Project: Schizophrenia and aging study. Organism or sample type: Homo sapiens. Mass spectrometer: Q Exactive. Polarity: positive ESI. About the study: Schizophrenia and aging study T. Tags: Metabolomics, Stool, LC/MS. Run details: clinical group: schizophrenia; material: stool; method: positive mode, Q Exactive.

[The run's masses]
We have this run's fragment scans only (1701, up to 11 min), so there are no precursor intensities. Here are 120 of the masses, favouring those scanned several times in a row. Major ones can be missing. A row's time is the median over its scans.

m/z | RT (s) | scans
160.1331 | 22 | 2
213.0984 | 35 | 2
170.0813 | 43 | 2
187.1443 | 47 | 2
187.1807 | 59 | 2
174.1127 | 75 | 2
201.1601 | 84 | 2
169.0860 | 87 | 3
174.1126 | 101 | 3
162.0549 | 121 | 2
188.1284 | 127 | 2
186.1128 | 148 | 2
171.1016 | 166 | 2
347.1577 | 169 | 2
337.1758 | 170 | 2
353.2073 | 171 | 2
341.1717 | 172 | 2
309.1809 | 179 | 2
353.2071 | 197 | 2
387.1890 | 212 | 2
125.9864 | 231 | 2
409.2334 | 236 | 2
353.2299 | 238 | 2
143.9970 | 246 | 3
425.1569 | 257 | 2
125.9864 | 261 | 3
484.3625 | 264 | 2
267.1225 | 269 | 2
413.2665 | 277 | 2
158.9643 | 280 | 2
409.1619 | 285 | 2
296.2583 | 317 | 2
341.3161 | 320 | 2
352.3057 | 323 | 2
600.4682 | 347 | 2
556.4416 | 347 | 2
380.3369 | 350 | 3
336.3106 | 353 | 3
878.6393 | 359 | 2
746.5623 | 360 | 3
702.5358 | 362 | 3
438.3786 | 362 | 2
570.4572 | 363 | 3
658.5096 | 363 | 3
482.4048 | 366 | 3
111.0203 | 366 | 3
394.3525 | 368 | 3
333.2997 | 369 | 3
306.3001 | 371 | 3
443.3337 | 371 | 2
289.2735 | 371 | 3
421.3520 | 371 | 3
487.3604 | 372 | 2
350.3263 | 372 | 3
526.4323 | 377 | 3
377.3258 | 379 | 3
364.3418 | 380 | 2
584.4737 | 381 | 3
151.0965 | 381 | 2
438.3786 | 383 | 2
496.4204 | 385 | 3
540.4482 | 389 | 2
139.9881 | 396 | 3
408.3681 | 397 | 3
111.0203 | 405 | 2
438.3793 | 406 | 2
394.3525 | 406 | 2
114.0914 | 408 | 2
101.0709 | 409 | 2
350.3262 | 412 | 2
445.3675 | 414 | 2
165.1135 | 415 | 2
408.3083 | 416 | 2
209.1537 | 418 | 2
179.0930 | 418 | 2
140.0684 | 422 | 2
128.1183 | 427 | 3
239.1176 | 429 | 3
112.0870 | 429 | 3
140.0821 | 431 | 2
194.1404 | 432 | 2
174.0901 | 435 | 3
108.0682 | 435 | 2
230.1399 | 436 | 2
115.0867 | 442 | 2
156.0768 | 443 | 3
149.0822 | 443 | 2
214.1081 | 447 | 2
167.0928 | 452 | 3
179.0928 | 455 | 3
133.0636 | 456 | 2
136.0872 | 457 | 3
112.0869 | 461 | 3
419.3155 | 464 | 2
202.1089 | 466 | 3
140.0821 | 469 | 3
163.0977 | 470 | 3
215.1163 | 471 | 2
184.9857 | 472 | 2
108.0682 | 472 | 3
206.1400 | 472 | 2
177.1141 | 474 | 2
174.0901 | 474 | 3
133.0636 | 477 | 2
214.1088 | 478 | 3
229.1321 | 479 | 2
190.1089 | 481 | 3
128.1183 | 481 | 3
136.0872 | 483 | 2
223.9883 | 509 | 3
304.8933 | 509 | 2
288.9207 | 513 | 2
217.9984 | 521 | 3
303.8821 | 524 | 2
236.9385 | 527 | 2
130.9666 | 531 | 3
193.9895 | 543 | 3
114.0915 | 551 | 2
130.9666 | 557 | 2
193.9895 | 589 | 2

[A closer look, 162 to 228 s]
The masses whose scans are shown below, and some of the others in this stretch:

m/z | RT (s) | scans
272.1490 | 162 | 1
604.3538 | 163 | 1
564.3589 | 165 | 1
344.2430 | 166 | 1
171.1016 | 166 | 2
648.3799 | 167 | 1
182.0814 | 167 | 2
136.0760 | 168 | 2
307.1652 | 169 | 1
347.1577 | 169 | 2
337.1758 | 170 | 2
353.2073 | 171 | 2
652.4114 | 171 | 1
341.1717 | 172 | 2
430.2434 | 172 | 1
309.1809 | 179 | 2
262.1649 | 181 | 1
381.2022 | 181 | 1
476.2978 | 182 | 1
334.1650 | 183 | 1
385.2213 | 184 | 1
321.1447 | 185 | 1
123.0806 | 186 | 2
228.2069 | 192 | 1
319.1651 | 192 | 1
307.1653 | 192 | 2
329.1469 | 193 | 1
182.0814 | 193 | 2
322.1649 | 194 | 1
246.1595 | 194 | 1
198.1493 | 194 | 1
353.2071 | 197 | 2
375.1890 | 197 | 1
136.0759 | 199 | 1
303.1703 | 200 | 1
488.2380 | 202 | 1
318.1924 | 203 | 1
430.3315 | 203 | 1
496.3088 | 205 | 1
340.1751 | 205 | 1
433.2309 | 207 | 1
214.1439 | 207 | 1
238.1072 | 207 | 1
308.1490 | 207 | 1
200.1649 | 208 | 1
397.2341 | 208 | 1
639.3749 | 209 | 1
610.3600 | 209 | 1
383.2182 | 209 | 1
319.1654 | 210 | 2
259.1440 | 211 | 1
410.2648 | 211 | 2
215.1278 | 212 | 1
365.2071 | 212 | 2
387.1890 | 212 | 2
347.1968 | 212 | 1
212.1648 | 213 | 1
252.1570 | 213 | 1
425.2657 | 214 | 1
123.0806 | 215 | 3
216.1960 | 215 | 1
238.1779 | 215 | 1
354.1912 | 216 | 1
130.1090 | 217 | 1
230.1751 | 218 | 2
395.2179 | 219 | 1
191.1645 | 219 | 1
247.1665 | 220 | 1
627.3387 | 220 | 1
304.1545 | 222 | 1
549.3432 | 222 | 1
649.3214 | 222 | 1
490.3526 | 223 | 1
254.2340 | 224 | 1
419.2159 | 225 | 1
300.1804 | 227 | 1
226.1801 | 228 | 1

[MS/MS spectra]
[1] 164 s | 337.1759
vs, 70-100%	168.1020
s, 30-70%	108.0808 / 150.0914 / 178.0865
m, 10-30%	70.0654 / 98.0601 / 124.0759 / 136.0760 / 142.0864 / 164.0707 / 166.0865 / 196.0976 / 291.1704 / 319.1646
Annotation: The ion is C17H25N2O5+. (p = 0.99).
Peak assignments:
  319.1646 C17H23N2O4+ loss of H2O
  291.1704 C16H23N2O3+ loss of CH2O2
  196.0976 C10H14NO3+ loss of C7H11NO2
  178.0865 C10H12NO2+ loss of C7H13NO3
  168.1020 C9H14NO2+ loss of C8H11NO3
  166.0865 C9H12NO2+ loss of C8H13NO3
  164.0707 C9H10NO2+ loss of C8H15NO3
  150.0914 C9H12NO+ loss of C8H13NO4
  142.0864 C7H12NO2+ loss of C10H13NO3
  136.0760 C8H10NO+
  124.0759 C7H10NO+
  108.0808 C7H10N+
  98.0601 C5H8NO+
  70.0654 C4H8N+

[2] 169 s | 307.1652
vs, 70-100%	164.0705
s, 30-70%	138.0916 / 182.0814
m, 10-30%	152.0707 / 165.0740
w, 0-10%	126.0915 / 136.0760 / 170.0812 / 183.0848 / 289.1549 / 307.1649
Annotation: The ion is C16H23N2O4+. (p = 0.99).
Peak assignments:
  307.1649 precursor
  182.0814 C9H12NO3+ loss of C7H11NO
  170.0812 C8H12NO3+ loss of C8H11NO
  164.0705 C9H10NO2+ loss of C7H13NO2
  152.0707 C8H10NO2+ loss of C8H13NO2
  138.0916 C8H12NO+ loss of C8H11NO3
  136.0760 C8H10NO+ loss of C8H13NO3
  126.0915 C7H12NO+ loss of C9H11NO3

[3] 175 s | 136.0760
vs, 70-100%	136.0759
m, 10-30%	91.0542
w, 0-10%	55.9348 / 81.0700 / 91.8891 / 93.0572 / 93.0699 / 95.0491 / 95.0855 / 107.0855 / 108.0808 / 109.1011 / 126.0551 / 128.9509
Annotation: The ion is C8H10NO+. (p = 1.00).
Peak assignments:
  136.0759 precursor
  108.0808 C7H10N+ loss of CO
  95.0491 C6H7O+ loss of C2H3N
  93.0699 C7H9+ loss of HNCO
  91.0542 C7H7+ loss of CH3NO
  81.0700 C6H9+ loss of C2HNO

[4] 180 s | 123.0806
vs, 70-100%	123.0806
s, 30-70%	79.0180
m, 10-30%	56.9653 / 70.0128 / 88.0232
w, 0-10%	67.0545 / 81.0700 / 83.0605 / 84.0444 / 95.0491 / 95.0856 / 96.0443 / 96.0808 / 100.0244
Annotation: Likely formula C8H10O ([M+H]+, ion C8H11O+). (p = 0.99).
Peak assignments:
  123.0806 precursor
  95.0856 C7H11+ loss of CO
  95.0491 C6H7O+ loss of C2H4
  81.0700 C6H9+ loss of C2H2O
  79.0180 C5H3O+ loss of C3H8

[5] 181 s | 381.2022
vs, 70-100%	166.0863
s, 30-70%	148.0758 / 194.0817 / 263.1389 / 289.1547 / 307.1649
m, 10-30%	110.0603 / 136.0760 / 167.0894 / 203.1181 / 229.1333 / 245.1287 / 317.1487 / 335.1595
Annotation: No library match. Candidate ion formulas, none certain: C19H29N2O6+ 0.52. Top candidate: [M+H]+ of C19H28N2O6. If C19H29N2O6+: peaks explained: 335.1595 C17H23N2O5+, 317.1487 C17H21N2O4+, 307.1649 C16H23N2O4+, 289.1547 C16H21N2O3+, 263.1389 C14H19N2O3+, 245.1287 C14H17N2O2+, 229.1333 C14H17N2O+, 203.1181 C12H15N2O+, 194.0817 C10H12NO3+, 166.0863 C9H12NO2+, 148.0758 C9H10NO+, 136.0760 C8H10NO+, 110.0603 C6H8NO+. Precursor loses C2H6O to 335.1595.

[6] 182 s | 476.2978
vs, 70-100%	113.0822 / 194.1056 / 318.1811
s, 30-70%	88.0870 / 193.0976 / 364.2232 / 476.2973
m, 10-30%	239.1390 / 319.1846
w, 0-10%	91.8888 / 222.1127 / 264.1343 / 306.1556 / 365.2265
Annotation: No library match. No confident formula. By mass alone: 113.0822 C4H9N4+, 88.0870 C3H10N3+.

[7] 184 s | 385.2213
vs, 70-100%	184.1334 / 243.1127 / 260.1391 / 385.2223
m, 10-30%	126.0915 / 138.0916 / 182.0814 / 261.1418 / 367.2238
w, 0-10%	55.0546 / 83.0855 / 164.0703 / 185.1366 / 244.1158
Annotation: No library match. No confident formula. By mass alone: 138.0916 C8H12NO+, 126.0915 C7H12NO+, 83.0855 C6H11+, 55.0546 C4H7+.

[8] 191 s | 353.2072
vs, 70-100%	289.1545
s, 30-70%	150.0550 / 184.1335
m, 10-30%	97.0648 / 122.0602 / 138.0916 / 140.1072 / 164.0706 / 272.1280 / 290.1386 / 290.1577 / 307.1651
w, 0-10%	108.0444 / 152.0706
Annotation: Best ion formula, uncertain: C18H29N2O5+. (p = 0.56).
Peak assignments:
  307.1651 C16H23N2O4+ loss of C2H6O
  290.1386 C16H20NO4+
  289.1545 C16H21N2O3+
  272.1280 C16H18NO3+
  184.1335 C10H18NO2+ loss of C8H11NO3
  164.0706 C9H10NO2+ loss of C9H19NO3
  152.0706 C8H10NO2+
  150.0550 C8H8NO2+
  140.1072 C8H14NO+
  138.0916 C8H12NO+
  122.0602 C7H8NO+
  108.0444 C6H6NO+
  97.0648 C6H9O+

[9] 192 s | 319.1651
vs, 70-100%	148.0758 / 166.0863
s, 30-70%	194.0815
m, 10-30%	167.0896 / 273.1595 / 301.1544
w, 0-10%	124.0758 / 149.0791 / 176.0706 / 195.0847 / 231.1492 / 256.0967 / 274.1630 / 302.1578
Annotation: Likely formula C17H22N2O4 ([M+H]+, ion C17H23N2O4+). (p = 0.96).
Peak assignments:
  301.1544 C17H21N2O3+ loss of H2O
  273.1595 C16H21N2O2+ loss of CH2O2
  256.0967 C15H14NO3+
  231.1492 C14H19N2O+ loss of C3H4O3
  194.0815 C10H12NO3+ loss of C7H11NO
  176.0706 C10H10NO2+ loss of C7H13NO2
  166.0863 C9H12NO2+ loss of C8H11NO2
  148.0758 C9H10NO+ loss of C8H13NO3
  124.0758 C7H10NO+ loss of C10H13NO3

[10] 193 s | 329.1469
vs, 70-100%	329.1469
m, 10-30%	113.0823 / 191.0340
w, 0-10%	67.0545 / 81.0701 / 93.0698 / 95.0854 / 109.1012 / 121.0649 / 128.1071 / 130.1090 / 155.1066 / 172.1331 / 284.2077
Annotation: The ion is C16H22N2NaO4+. This ion alone may not settle the call. (p = 0.96).
Peak assignments:
  329.1469 precursor
  191.0340 C10H7O4+ loss of C6H15N2Na
  172.1331 C9H18NO2+ loss of C7H4NNaO2
  155.1066 C9H15O2+ loss of C7H7N2NaO2
  128.1071 C7H14NO+
  121.0649 C8H9O+
  109.1012 C8H13+
  95.0854 C7H11+
  93.0698 C7H9+
  81.0701 C6H9+
  67.0545 C5H7+

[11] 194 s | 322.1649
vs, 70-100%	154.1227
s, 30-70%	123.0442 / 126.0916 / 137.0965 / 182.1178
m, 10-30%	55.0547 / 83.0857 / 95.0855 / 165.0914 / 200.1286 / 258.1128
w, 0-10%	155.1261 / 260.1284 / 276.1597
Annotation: Best ion formula, uncertain: C17H24NO5+. A better scan would help confirm this. (p = 0.81).
Peak assignments:
  276.1597 C16H22NO3+ loss of CH2O2
  260.1284 C15H18NO3+ loss of C2H6O2
  258.1128 C15H16NO3+
  200.1286 C10H18NO3+ loss of C7H6O2
  182.1178 C10H16NO2+ loss of C7H8O3
  165.0914 C10H13O2+ loss of C7H11NO3
  154.1227 C9H16NO+ loss of C8H8O4
  137.0965 C9H13O+ loss of C8H11NO4
  126.0916 C7H12NO+ loss of C10H12O4
  123.0442 C7H7O2+ loss of C10H17NO3
  95.0855 C7H11+
  83.0857 C6H11+
  55.0547 C4H7+

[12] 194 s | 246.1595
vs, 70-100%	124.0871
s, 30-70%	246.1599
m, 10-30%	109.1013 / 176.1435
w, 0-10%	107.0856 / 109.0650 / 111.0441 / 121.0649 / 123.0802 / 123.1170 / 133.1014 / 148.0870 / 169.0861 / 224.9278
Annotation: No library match. Candidate ion formulas, none certain: C14H20N3O+ 0.15. By mass alone: 133.1014 C10H13+, 124.0871 C6H10N3+, 123.1170 C9H15+, 121.0649 C8H9O+, 109.1013 C8H13+, 109.0650 C7H9O+, 107.0856 C8H11+.

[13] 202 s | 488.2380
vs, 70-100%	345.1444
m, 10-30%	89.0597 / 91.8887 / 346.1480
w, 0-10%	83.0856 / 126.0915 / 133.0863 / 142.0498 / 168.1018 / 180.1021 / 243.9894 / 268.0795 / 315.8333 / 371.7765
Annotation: Best ion formula, uncertain: C25H34N3O7+. (p = 0.68).
Peak assignments:
  345.1444 C18H21N2O5+ loss of C7H13NO2
  180.1021 C10H14NO2+
  168.1018 C9H14NO2+
  126.0915 C7H12NO+
  83.0856 C6H11+

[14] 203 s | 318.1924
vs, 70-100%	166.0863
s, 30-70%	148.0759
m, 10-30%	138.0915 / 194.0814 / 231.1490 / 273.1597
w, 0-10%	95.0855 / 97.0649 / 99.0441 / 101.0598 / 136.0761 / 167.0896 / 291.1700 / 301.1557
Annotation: Best ion formula, uncertain: C15H28NO6+. (p = 0.57).
Peak assignments:
  166.0863 C9H12NO2+
  148.0759 C9H10NO+
  138.0915 C8H12NO+ loss of C7H16O5
  136.0761 C8H10NO+
  101.0598 C5H9O2+
  99.0441 C5H7O2+
  97.0649 C6H9O+
  95.0855 C7H11+

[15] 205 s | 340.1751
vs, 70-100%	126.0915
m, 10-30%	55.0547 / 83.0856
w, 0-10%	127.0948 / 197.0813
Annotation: Best ion formula, uncertain: C17H26NO6+. (p = 0.86).
Peak assignments:
  126.0915 C7H12NO+
  83.0856 C6H11+
  55.0547 C4H7+

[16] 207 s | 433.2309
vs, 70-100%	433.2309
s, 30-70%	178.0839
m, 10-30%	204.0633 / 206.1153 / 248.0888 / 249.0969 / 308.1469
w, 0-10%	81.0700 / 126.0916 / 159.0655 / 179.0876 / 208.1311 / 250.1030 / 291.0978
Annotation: Likely formula C21H34N2O6 ([M+Na]+, ion C21H34N2NaO6+). (p = 0.73).
Peak assignments:
  433.2309 precursor
  308.1469 C14H23NNaO5+ loss of C7H11NO
  249.0969 C11H16NNaO4+•
  248.0888 C11H15NNaO4+ loss of C10H19NO2
  208.1311 C10H19NNaO2+
  206.1153 C10H17NNaO2+
  204.0633 C9H11NNaO3+
  178.0839 C8H13NNaO2+
  159.0655 C7H11O4+
  126.0916 C7H12NO+
  81.0700 C6H9+

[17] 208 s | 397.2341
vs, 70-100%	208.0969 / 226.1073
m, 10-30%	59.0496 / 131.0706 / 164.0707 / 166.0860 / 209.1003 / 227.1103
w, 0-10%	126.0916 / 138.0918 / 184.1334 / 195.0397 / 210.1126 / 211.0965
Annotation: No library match. No confident formula. By mass alone: 138.0918 C8H12NO+, 131.0706 C6H11O3+, 126.0916 C7H12NO+, 59.0496 C3H7O+.

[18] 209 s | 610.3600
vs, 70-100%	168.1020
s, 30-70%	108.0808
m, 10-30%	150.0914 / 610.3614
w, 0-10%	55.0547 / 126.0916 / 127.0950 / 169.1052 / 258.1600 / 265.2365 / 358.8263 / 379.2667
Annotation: Best ion formula, uncertain: C33H48N5O6+. (p = 0.73). Class: Tetrapyrroles and derivatives.
Peak assignments:
  610.3614 precursor
  258.1600 C15H20N3O+
  168.1020 C9H14NO2+
  150.0914 C9H12NO+
  126.0916 C7H12NO+
  108.0808 C7H10N+

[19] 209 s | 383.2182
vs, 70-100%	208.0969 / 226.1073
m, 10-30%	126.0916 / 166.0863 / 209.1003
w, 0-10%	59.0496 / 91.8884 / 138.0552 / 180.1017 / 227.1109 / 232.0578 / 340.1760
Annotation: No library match. Candidate ion formulas, none certain: C19H31N2O6+ 0.13. By mass alone: 126.0916 C7H12NO+.

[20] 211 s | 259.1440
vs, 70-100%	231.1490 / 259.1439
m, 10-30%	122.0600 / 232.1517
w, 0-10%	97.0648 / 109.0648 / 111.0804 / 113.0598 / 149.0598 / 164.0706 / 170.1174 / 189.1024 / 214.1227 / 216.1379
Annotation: The ion is C15H19N2O2+. (p = 1.00).
Peak assignments:
  259.1439 precursor
  231.1490 C14H19N2O+ loss of CO
  216.1379 C14H18NO+ loss of HNCO
  214.1227 C14H16NO+ loss of CH3NO
  189.1024 C11H13N2O+ loss of C4H6O
  170.1174 C9H16NO2+ loss of C6H3N
  164.0706 C9H10NO2+ loss of C6H9N
  149.0598 C9H9O2+ loss of C6H10N2
  122.0600 C7H8NO+ loss of C8H11NO
  113.0598 C6H9O2+ loss of C9H10N2
  111.0804 C7H11O+ loss of C8H8N2O
  109.0648 C7H9O+ loss of C8H10N2O
  97.0648 C6H9O+ loss of C9H10N2O

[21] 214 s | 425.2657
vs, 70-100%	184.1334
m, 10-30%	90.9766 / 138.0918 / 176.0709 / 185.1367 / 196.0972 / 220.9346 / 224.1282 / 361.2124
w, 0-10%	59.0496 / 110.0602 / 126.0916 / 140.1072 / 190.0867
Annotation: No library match. No confident formula. By mass alone: 140.1072 C8H14NO+, 138.0918 C8H12NO+, 126.0916 C7H12NO+, 110.0602 C6H8NO+, 59.0496 C3H7O+.

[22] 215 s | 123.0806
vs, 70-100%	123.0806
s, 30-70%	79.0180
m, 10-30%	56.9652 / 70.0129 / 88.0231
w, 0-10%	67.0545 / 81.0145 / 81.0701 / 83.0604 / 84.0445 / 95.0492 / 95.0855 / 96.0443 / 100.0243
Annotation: Likely formula C8H10O ([M+H]+, ion C8H11O+). (p = 0.99).
Peak assignments:
  123.0806 precursor
  95.0855 C7H11+ loss of CO
  81.0701 C6H9+ loss of C2H2O
  79.0180 C5H3O+ loss of C3H8
  67.0545 C5H7+ loss of C3H4O

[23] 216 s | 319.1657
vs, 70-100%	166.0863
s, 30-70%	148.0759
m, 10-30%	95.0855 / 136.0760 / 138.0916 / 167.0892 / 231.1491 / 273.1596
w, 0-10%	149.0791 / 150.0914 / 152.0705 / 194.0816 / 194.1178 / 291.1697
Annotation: Likely formula C17H22N2O4 ([M+H]+, ion C17H23N2O4+). (p = 0.91).
Peak assignments:
  291.1697 C16H23N2O3+ loss of CO
  273.1596 C16H21N2O2+ loss of CH2O2
  231.1491 C14H19N2O+ loss of C3H4O3
  194.1178 C11H16NO2+ loss of C6H7NO2
  194.0816 C10H12NO3+ loss of C7H11NO
  166.0863 C9H12NO2+ loss of C8H11NO2
  152.0705 C8H10NO2+ loss of C9H13NO2
  150.0914 C9H12NO+ loss of C8H11NO3
  148.0759 C9H10NO+ loss of C8H13NO3
  138.0916 C8H12NO+ loss of C9H11NO3
  136.0760 C8H10NO+ loss of C9H13NO3
  95.0855 C7H11+

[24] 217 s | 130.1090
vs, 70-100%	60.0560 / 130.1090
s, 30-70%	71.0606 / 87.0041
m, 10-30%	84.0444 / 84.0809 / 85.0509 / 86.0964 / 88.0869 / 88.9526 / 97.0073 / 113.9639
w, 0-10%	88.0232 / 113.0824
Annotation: Likely formula C4H11N5 ([M+H]+, ion C4H12N5+). (p = 0.97). Class: Organonitrogen compounds.
Peak assignments:
  130.1090 precursor
  113.0824 C4H9N4+ loss of NH3
  88.0869 C3H10N3+ loss of CH2N2
  71.0606 C3H7N2+ loss of CH5N3

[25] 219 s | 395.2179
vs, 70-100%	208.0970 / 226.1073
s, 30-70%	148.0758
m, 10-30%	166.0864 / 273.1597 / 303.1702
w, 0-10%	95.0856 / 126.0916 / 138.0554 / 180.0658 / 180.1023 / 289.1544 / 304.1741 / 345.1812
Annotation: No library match. Candidate ion formulas, none certain: C20H31N2O6+ 0.66. Top candidate: [M+H]+ of C20H30N2O6. If C20H31N2O6+: fragment formulas: 345.1812 C19H25N2O4+, 303.1702 C17H23N2O3+, 289.1544 C16H21N2O3+, 273.1597 C16H21N2O2+, 226.1073 C11H16NO4+, 208.0970 C11H14NO3+, 180.1023 C10H14NO2+, 180.0658 C9H10NO3+, 166.0864 C9H12NO2+, 148.0758 C9H10NO+, 126.0916 C7H12NO+, 95.0856 C7H11+.

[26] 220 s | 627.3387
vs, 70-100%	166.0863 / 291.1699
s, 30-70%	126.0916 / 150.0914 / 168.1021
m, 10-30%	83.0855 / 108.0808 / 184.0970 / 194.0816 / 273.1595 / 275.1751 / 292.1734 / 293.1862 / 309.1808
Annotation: Likely formula C33H46N4O8 ([M+H]+, ion C33H47N4O8+). (p = 0.79). Class: Tetrapyrroles and derivatives.
Peak assignments:
  309.1808 C16H25N2O4+
  293.1862 C16H25N2O3+
  291.1699 C16H23N2O3+
  275.1751 C16H23N2O2+
  273.1595 C16H21N2O2+
  194.0816 C10H12NO3+
  184.0970 C9H14NO3+
  168.1021 C9H14NO2+
  166.0863 C9H12NO2+
  150.0914 C9H12NO+
  126.0916 C7H12NO+
  108.0808 C7H10N+
  83.0855 C6H11+

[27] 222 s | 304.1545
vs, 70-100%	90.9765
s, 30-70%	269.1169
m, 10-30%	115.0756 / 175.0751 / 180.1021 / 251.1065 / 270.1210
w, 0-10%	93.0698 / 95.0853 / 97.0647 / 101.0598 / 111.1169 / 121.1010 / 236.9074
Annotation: The ion is C17H22NO4+. (p = 0.96).
Peak assignments:
  269.1169 C17H17O3+ loss of H2O + NH3
  251.1065 C17H15O2+ loss of 2 H2O + NH3
  180.1021 C10H14NO2+ loss of C7H8O2
  175.0751 C11H11O2+ loss of C6H11NO2
  121.1010 C9H13+ loss of C8H9NO4
  115.0756 C6H11O2+ loss of C11H11NO2
  111.1169 C8H15+ loss of C9H7NO4
  101.0598 C5H9O2+
  97.0647 C6H9O+
  95.0853 C7H11+
  93.0698 C7H9+

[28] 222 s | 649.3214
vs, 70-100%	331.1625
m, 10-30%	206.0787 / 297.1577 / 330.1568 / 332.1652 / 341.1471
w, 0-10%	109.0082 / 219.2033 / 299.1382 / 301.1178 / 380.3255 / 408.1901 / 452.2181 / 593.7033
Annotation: Appears at about the same time as scan 26, and together they fit one molecule, C33H46N4O8, as [M+H]+ there and [M+Na]+ here. So this ion is probably C33H46N4NaO8+.
Peak assignments:
  452.2181 C25H30N3O5+ loss of C8H16NNaO3
  408.1901 C21H27N3NaO4+
  341.1471 C17H22N2NaO4+
  331.1625 C16H24N2NaO4+
  330.1568 C18H22N2O4+•
  301.1178 C16H17N2O4+
  299.1382 C17H19N2O3+
  297.1577 C16H22N2NaO2+
  206.0787 C9H13NNaO3+

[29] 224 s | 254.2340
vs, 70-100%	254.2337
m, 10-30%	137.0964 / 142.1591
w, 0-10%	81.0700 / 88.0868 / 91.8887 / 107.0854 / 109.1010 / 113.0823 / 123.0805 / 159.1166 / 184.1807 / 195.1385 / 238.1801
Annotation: The ion is C13H28N5+. A better scan would help confirm this.

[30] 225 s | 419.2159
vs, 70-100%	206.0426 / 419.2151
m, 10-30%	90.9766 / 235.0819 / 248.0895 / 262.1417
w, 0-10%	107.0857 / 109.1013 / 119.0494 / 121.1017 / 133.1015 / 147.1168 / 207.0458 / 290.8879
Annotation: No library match. Candidate ion formulas, none certain: C18H37NaO7P+ 0.10. By mass alone: 147.1168 C11H15+, 133.1015 C10H13+, 121.1017 C9H13+, 109.1013 C8H13+, 107.0857 C8H11+.

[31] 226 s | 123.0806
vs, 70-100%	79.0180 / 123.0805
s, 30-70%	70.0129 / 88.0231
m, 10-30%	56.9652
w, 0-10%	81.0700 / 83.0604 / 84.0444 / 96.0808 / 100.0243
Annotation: Likely formula C8H10O ([M+H]+, ion C8H11O+). (p = 0.99).
Peak assignments:
  123.0805 precursor
  81.0700 C6H9+ loss of C2H2O
  79.0180 C5H3O+ loss of C3H8

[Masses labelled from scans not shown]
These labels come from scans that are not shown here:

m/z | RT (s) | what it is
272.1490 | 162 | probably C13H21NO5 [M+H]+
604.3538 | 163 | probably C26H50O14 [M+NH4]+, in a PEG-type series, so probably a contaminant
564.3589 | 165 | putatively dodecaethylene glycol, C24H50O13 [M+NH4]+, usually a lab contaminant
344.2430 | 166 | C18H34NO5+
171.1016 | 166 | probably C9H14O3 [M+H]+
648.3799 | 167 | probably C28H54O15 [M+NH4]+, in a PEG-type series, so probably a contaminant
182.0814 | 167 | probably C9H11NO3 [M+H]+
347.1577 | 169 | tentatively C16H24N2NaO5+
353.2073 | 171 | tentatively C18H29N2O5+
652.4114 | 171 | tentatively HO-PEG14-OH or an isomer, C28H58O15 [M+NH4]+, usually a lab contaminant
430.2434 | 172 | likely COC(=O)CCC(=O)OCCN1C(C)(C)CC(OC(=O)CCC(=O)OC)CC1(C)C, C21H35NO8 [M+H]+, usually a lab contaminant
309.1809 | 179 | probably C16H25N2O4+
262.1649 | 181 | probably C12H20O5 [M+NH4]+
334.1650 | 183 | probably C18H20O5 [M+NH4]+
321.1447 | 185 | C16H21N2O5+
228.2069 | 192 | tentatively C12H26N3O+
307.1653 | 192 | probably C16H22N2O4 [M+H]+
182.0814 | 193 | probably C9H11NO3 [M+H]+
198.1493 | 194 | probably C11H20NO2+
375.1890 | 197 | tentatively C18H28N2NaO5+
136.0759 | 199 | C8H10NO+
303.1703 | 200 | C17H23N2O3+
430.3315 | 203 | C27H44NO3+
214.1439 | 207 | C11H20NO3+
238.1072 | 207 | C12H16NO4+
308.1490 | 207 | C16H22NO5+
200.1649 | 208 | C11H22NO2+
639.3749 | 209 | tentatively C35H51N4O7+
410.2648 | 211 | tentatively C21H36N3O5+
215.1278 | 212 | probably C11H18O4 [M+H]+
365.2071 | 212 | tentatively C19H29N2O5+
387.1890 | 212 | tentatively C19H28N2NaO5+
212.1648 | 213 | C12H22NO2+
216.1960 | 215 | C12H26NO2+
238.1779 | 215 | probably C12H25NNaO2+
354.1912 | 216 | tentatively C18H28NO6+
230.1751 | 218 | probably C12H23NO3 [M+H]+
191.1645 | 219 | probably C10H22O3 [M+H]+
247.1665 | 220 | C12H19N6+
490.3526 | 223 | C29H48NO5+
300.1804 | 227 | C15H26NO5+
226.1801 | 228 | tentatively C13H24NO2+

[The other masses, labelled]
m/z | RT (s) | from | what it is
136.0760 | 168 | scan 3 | C8H10NO+
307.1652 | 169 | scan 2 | C16H23N2O4+
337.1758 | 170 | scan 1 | C17H25N2O5+
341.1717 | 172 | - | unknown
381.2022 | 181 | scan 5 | unknown
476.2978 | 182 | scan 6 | unknown
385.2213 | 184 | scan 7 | unknown
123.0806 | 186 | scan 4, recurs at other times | probably C8H10O [M+H]+ (perhaps background, or a peak's tail)
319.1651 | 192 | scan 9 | probably C17H22N2O4 [M+H]+
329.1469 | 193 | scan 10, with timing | probably [M+Na]+ of the molecule that gives 307.1653 (C16H22N2O4)
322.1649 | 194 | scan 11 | tentatively C17H24NO5+
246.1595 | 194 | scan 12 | unknown
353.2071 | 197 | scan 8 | tentatively C18H29N2O5+
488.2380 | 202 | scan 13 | tentatively C25H34N3O7+
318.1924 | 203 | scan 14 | tentatively C15H28NO6+
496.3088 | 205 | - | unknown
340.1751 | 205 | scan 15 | tentatively C17H26NO6+
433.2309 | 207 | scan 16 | probably C21H34N2O6 [M+Na]+
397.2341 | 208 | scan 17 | unknown
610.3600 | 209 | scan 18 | tentatively C33H48N5O6+
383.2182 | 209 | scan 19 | unknown
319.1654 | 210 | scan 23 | probably C17H22N2O4 [M+H]+
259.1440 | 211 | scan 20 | C15H19N2O2+
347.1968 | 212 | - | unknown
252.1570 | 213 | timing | probably [M+Na]+ of the molecule that gives 230.1751 (C12H23NO3)
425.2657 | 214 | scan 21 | unknown
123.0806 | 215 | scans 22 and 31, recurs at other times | probably C8H10O [M+H]+ (perhaps background, or a peak's tail)
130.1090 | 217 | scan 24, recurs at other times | probably C4H11N5 [M+H]+ (perhaps background, or a peak's tail)
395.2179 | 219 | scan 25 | unknown
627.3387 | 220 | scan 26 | probably C33H46N4O8 [M+H]+
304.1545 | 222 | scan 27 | C17H22NO4+
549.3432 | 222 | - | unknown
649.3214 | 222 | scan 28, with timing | probably [M+Na]+ of the molecule that gives 627.3387 (C33H46N4O8)
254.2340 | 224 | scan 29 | probably C13H28N5+
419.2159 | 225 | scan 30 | unknown

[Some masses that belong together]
- At 192 s, 2 masses probably come from one molecule, C16H22N2O4: 307.1653 [M+H]+ and 329.1469 [M+Na]+.
- At 218 s, 2 masses probably come from one molecule, C12H23NO3: 230.1751 [M+H]+ and 252.1570 [M+Na]+.
- At 220 s, 2 masses probably come from one molecule, C33H46N4O8: 627.3387 [M+H]+ and 649.3214 [M+Na]+.